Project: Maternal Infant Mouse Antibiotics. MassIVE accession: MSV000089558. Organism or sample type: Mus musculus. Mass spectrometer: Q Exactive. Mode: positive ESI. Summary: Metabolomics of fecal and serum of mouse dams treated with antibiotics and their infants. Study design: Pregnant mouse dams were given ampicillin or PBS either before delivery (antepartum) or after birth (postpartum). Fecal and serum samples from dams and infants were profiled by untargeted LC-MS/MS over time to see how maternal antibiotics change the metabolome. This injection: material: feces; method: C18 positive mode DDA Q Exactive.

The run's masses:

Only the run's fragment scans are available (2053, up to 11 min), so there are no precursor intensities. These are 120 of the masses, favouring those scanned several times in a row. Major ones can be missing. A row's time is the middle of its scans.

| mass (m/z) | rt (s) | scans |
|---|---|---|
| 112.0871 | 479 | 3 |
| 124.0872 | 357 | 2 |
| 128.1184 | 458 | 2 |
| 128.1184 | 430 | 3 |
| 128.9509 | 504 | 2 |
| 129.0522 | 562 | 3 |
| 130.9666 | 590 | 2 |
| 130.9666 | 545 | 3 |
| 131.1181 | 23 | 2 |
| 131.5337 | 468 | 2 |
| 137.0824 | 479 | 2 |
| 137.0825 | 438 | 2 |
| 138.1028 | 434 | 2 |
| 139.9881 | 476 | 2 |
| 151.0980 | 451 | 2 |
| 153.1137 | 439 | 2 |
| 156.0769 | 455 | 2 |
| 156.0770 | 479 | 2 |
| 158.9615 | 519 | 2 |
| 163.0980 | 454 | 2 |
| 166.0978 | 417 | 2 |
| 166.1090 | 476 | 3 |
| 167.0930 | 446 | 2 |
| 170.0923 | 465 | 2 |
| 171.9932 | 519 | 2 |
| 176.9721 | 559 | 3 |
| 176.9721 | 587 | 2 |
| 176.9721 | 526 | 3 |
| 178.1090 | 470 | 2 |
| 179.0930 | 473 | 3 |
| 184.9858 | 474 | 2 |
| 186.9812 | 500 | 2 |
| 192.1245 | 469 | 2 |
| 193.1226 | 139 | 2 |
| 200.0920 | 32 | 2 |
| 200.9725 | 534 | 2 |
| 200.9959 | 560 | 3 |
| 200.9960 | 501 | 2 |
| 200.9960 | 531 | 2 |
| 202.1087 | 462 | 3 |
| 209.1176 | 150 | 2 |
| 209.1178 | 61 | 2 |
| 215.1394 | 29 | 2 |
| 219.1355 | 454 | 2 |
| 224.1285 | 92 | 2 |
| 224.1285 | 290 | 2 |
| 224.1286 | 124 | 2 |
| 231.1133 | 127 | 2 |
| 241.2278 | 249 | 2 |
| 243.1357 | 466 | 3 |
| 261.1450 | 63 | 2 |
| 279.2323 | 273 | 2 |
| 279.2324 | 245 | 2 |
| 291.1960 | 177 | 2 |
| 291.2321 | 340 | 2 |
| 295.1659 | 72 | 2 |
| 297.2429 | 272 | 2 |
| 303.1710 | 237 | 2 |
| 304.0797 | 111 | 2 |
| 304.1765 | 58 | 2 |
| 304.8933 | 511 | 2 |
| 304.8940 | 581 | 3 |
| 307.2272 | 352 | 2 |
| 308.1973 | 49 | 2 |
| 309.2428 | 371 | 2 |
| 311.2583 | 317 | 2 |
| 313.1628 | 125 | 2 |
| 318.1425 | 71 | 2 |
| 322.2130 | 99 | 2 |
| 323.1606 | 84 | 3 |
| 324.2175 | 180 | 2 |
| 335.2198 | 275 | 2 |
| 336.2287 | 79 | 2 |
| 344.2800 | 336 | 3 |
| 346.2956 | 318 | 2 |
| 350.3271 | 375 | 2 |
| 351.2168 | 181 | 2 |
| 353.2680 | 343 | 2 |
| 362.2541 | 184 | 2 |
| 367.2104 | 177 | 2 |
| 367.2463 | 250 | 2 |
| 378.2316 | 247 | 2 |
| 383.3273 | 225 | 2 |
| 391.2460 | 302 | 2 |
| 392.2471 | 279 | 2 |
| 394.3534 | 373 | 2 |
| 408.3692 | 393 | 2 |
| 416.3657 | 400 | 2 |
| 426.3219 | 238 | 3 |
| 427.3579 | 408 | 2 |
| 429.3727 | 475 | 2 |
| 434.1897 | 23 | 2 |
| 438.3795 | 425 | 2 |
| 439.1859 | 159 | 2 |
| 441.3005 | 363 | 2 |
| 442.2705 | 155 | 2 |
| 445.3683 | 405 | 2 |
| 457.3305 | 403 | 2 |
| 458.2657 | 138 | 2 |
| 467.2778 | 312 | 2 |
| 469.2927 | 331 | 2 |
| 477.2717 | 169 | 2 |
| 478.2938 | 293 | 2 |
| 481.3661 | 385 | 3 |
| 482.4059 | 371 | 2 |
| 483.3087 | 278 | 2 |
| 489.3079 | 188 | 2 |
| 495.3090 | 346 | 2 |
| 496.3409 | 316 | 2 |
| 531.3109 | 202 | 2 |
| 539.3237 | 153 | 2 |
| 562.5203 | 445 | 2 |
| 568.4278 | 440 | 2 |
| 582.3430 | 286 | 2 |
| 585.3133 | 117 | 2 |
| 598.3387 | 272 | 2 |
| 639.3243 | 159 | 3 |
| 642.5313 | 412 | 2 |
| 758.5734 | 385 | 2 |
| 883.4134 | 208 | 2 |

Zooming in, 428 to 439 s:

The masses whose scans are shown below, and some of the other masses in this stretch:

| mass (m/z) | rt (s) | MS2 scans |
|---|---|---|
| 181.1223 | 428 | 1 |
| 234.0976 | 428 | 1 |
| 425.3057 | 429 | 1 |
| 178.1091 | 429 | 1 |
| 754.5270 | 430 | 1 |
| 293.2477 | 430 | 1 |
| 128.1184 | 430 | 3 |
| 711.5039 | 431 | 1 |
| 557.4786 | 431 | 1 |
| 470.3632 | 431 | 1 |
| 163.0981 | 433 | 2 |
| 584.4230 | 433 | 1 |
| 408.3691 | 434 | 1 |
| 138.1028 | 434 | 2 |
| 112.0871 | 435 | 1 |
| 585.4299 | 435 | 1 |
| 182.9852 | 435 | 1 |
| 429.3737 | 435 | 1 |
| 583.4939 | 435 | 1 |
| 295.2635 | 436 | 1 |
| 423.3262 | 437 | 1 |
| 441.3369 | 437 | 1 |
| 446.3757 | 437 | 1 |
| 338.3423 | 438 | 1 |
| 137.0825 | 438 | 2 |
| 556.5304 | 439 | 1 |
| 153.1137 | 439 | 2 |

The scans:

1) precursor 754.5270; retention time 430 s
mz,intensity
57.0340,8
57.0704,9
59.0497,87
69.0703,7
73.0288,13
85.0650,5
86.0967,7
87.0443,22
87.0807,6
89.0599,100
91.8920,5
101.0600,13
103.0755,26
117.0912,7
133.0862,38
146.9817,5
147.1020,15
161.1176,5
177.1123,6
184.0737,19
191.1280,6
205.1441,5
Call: Fragments with one fitting formula: 161.1176 C8H17O3+, 147.1020 C7H15O3+, 133.0862 C6H13O3+, 117.0912 C6H13O2+, 103.0755 C5H11O2+, 101.0600 C5H9O2+, 89.0599 C4H9O2+, 87.0807 C5H11O+, 87.0443 C4H7O2+, 86.0967 C5H12N+, 85.0650 C5H9O+, 73.0288 C3H5O2+, 69.0703 C5H9+, 59.0497 C3H7O+, 57.0704 C4H9+, 57.0340 C3H5O+. Often a marker: 133.0862 (polyethylene glycol unit), 89.0599 (polyethylene glycol unit); isomers are possible. Formula: undetermined. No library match.

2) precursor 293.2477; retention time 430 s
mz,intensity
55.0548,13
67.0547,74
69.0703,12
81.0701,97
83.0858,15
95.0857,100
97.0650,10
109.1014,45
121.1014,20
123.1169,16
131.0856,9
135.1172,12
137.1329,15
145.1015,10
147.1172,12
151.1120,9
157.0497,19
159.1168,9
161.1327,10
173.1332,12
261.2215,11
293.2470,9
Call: A weak lead: FA 18:3 methyl ester, C19H32O2, [M+H]+.
Fragment ions: 293.2470: C19H33O2+ (precursor) | 261.2215: C18H29O+ (CH4O lost) | 161.1327: C12H17+ | 159.1168: C12H15+ | 151.1120: C10H15O+ | 147.1172: C11H15+ | 145.1015: C11H13+ | 137.1329: C10H17+ | 135.1172: C10H15+ | 131.0856: C10H11+ | 123.1169: C9H15+ | 121.1014: C9H13+ | 109.1014: C8H13+ | 97.0650: C6H9O+ | 95.0857: C7H11+ | 83.0858: C6H11+ | 81.0701: C6H9+ | 69.0703: C5H9+ | 67.0547: C5H7+ | 55.0548: C4H7+

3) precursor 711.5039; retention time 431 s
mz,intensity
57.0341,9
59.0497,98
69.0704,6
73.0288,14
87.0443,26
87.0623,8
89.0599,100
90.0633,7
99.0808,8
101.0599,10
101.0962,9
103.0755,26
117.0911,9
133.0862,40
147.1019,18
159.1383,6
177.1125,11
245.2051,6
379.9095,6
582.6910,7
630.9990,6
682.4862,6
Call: Fragments with one fitting formula: 159.1383 C9H19O2+, 147.1019 C7H15O3+, 133.0862 C6H13O3+, 117.0911 C6H13O2+, 103.0755 C5H11O2+, 101.0962 C6H13O+, 101.0599 C5H9O2+, 99.0808 C6H11O+, 89.0599 C4H9O2+, 87.0443 C4H7O2+, 73.0288 C3H5O2+, 69.0704 C5H9+, 59.0497 C3H7O+. Often a marker: 133.0862 (polyethylene glycol unit), 89.0599 (polyethylene glycol unit); isomers are possible. Ranked ion formulas (unconfirmed): C40H71O10+, score 0.41; C38H72NaO10+, score 0.10. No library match.

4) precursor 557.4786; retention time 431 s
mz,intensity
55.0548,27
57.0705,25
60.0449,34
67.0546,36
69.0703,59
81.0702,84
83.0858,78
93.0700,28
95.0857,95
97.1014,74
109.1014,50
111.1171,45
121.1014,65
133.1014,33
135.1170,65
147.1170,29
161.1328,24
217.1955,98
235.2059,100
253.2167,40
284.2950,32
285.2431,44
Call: Fragments with one fitting formula: 161.1328 C12H17+, 147.1170 C11H15+, 135.1170 C10H15+, 133.1014 C10H13+, 121.1014 C9H13+, 111.1171 C8H15+, 109.1014 C8H13+, 97.1014 C7H13+, 95.0857 C7H11+, 93.0700 C7H9+, 83.0858 C6H11+, 81.0702 C6H9+, 69.0703 C5H9+, 67.0546 C5H7+, 60.0449 C2H6NO+, 57.0705 C4H9+. Formula: undetermined. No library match.

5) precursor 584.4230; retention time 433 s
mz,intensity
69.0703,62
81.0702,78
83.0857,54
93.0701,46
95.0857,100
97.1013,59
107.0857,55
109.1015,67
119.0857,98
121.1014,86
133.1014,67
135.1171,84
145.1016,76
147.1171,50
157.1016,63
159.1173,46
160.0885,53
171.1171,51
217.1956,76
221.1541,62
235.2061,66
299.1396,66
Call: Fragments with one fitting formula: 171.1171 C13H15+, 159.1173 C12H15+, 157.1016 C12H13+, 147.1171 C11H15+, 145.1016 C11H13+, 135.1171 C10H15+, 133.1014 C10H13+, 121.1014 C9H13+, 119.0857 C9H11+, 109.1015 C8H13+, 107.0857 C8H11+, 97.1013 C7H13+, 95.0857 C7H11+, 93.0701 C7H9+, 83.0857 C6H11+, 81.0702 C6H9+, 69.0703 C5H9+. Formula: undetermined. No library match.

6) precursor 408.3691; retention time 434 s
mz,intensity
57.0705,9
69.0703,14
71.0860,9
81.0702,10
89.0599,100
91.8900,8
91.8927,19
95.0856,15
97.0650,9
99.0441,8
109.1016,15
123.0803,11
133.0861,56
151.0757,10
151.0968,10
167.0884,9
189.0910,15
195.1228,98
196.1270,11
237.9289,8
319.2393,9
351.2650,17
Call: Best ion formula, uncertain: C22H50NO5+.
Fragment ions: 195.1228: C8H19O5+ | 151.0968: C6H15O4+ | 123.0803: C8H11O+ | 109.1016: C8H13+ | 99.0441: C5H7O2+ | 97.0650: C6H9O+ | 95.0856: C7H11+ | 81.0702: C6H9+ | 71.0860: C5H11+ | 69.0703: C5H9+ | 57.0705: C4H9+
Possible structures for C22H46O5 [M+NH4]+ (probability): 2-[2-[2-(2-tetradecoxyethoxy)ethoxy]ethoxy]ethanol, CCCCCCCCCCCCCCOCCOCCOCCOCCO 0.38 | not listed 0.62

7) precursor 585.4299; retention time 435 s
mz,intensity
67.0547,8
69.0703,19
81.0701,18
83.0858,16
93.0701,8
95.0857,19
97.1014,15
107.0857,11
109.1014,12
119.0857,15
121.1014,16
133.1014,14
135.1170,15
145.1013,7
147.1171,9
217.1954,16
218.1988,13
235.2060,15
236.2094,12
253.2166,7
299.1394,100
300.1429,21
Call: Best ion formula, uncertain: C40H57O3+. A better scan would help confirm this.
Fragment ions: 253.2166: C16H29O2+ | 235.2060: C16H27O+ | 217.1954: C16H25+ | 147.1171: C11H15+ | 145.1013: C11H13+ | 135.1170: C10H15+ | 133.1014: C10H13+ | 121.1014: C9H13+ | 119.0857: C9H11+ | 109.1014: C8H13+ | 107.0857: C8H11+ | 97.1014: C7H13+ | 95.0857: C7H11+ | 93.0701: C7H9+ | 83.0858: C6H11+ | 81.0701: C6H9+ | 69.0703: C5H9+ | 67.0547: C5H7+

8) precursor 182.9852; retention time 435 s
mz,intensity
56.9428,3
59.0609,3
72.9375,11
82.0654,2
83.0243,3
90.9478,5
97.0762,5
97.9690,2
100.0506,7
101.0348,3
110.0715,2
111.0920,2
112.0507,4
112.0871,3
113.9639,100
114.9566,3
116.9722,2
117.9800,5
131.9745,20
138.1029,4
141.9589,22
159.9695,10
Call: Reads as inorganic or metal-containing ion.

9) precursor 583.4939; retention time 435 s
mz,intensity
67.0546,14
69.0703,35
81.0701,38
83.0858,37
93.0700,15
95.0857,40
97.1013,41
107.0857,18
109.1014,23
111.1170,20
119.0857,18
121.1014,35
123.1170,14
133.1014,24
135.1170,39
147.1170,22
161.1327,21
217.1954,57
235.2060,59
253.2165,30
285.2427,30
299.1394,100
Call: Fragments with one fitting formula: 161.1327 C12H17+, 147.1170 C11H15+, 135.1170 C10H15+, 133.1014 C10H13+, 123.1170 C9H15+, 121.1014 C9H13+, 119.0857 C9H11+, 111.1170 C8H15+, 109.1014 C8H13+, 107.0857 C8H11+, 97.1013 C7H13+, 95.0857 C7H11+, 93.0700 C7H9+, 83.0858 C6H11+, 81.0701 C6H9+, 69.0703 C5H9+, 67.0546 C5H7+. Formula: undetermined. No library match.

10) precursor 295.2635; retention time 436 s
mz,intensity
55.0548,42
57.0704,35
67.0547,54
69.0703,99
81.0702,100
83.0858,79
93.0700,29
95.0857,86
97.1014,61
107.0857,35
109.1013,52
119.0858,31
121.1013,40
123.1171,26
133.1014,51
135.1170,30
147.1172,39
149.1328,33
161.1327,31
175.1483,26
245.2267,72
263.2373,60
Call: A weak lead: FA 18:1;O methyl ester, C19H36O3, [M+H-H2O]+.
Fragment ions: 263.2373: C18H31O+ (CH4O lost) | 245.2267: C18H29+ | 161.1327: C12H17+ | 149.1328: C11H17+ | 147.1172: C11H15+ | 135.1170: C10H15+ | 133.1014: C10H13+ | 123.1171: C9H15+ | 121.1013: C9H13+ | 119.0858: C9H11+ | 109.1013: C8H13+ | 107.0857: C8H11+ | 97.1014: C7H13+ | 95.0857: C7H11+ | 93.0700: C7H9+ | 83.0858: C6H11+ | 81.0702: C6H9+ | 69.0703: C5H9+ | 67.0547: C5H7+ | 57.0704: C4H9+ | 55.0548: C4H7+

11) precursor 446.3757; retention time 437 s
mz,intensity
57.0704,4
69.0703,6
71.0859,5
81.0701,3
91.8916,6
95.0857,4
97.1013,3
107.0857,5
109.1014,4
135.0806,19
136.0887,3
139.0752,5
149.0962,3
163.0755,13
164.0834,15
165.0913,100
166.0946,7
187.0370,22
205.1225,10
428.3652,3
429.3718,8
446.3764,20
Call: Ranked ion formulas (unconfirmed): C27H48N3O2+, score 0.51. The first would be C27H47N3O2 as [M+H]+. If C27H48N3O2+: fragments: 205.1225 C13H17O2+, 165.0913 C10H13O2+, 163.0755 C10H11O2+, 139.0752 C8H11O2+, 135.0806 C9H11O+, 109.1014 C8H13+, 107.0857 C8H11+, 95.0857 C7H11+, 71.0859 C5H11+, 69.0703 C5H9+. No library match.

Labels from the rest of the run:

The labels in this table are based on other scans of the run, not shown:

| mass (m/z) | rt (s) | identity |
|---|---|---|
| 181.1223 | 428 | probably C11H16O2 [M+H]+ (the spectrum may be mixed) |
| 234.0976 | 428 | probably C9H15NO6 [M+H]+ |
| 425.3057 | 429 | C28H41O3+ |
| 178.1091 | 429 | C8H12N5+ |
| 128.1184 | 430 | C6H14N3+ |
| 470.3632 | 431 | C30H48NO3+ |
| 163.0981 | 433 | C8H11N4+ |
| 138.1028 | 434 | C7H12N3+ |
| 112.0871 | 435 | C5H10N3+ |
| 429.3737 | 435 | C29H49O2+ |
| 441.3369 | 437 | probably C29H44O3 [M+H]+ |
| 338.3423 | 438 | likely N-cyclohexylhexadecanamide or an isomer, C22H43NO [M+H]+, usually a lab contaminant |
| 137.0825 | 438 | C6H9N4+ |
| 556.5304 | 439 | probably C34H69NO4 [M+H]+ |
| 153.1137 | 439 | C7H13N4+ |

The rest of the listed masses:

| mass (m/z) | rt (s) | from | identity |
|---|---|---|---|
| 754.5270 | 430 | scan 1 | unknown |
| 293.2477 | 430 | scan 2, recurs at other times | tentatively FA 18:3 methyl ester, C19H32O2 [M+H]+ (perhaps background, or a peak's tail) |
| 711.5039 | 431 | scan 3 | unknown |
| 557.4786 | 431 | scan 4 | unknown |
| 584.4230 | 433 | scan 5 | unknown |
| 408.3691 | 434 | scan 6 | tentatively C22H50NO5+ |
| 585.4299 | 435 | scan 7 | tentatively C40H57O3+ |
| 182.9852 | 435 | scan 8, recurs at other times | probably an inorganic or metal-containing ion (perhaps background, or a peak's tail) |
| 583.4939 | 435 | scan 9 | unknown |
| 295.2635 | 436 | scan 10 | tentatively FA 18:1;O methyl ester, C19H36O3 [M+H-H2O]+ |
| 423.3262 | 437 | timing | probably [M+H-H2O]+ of the molecule that gives 441.3369 (C29H44O3) |
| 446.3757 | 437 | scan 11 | unknown |

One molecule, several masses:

- At 437 s, 2 masses probably come from one molecule, C29H44O3: 441.3369 [M+H]+ and 423.3262 [M+H-H2O]+.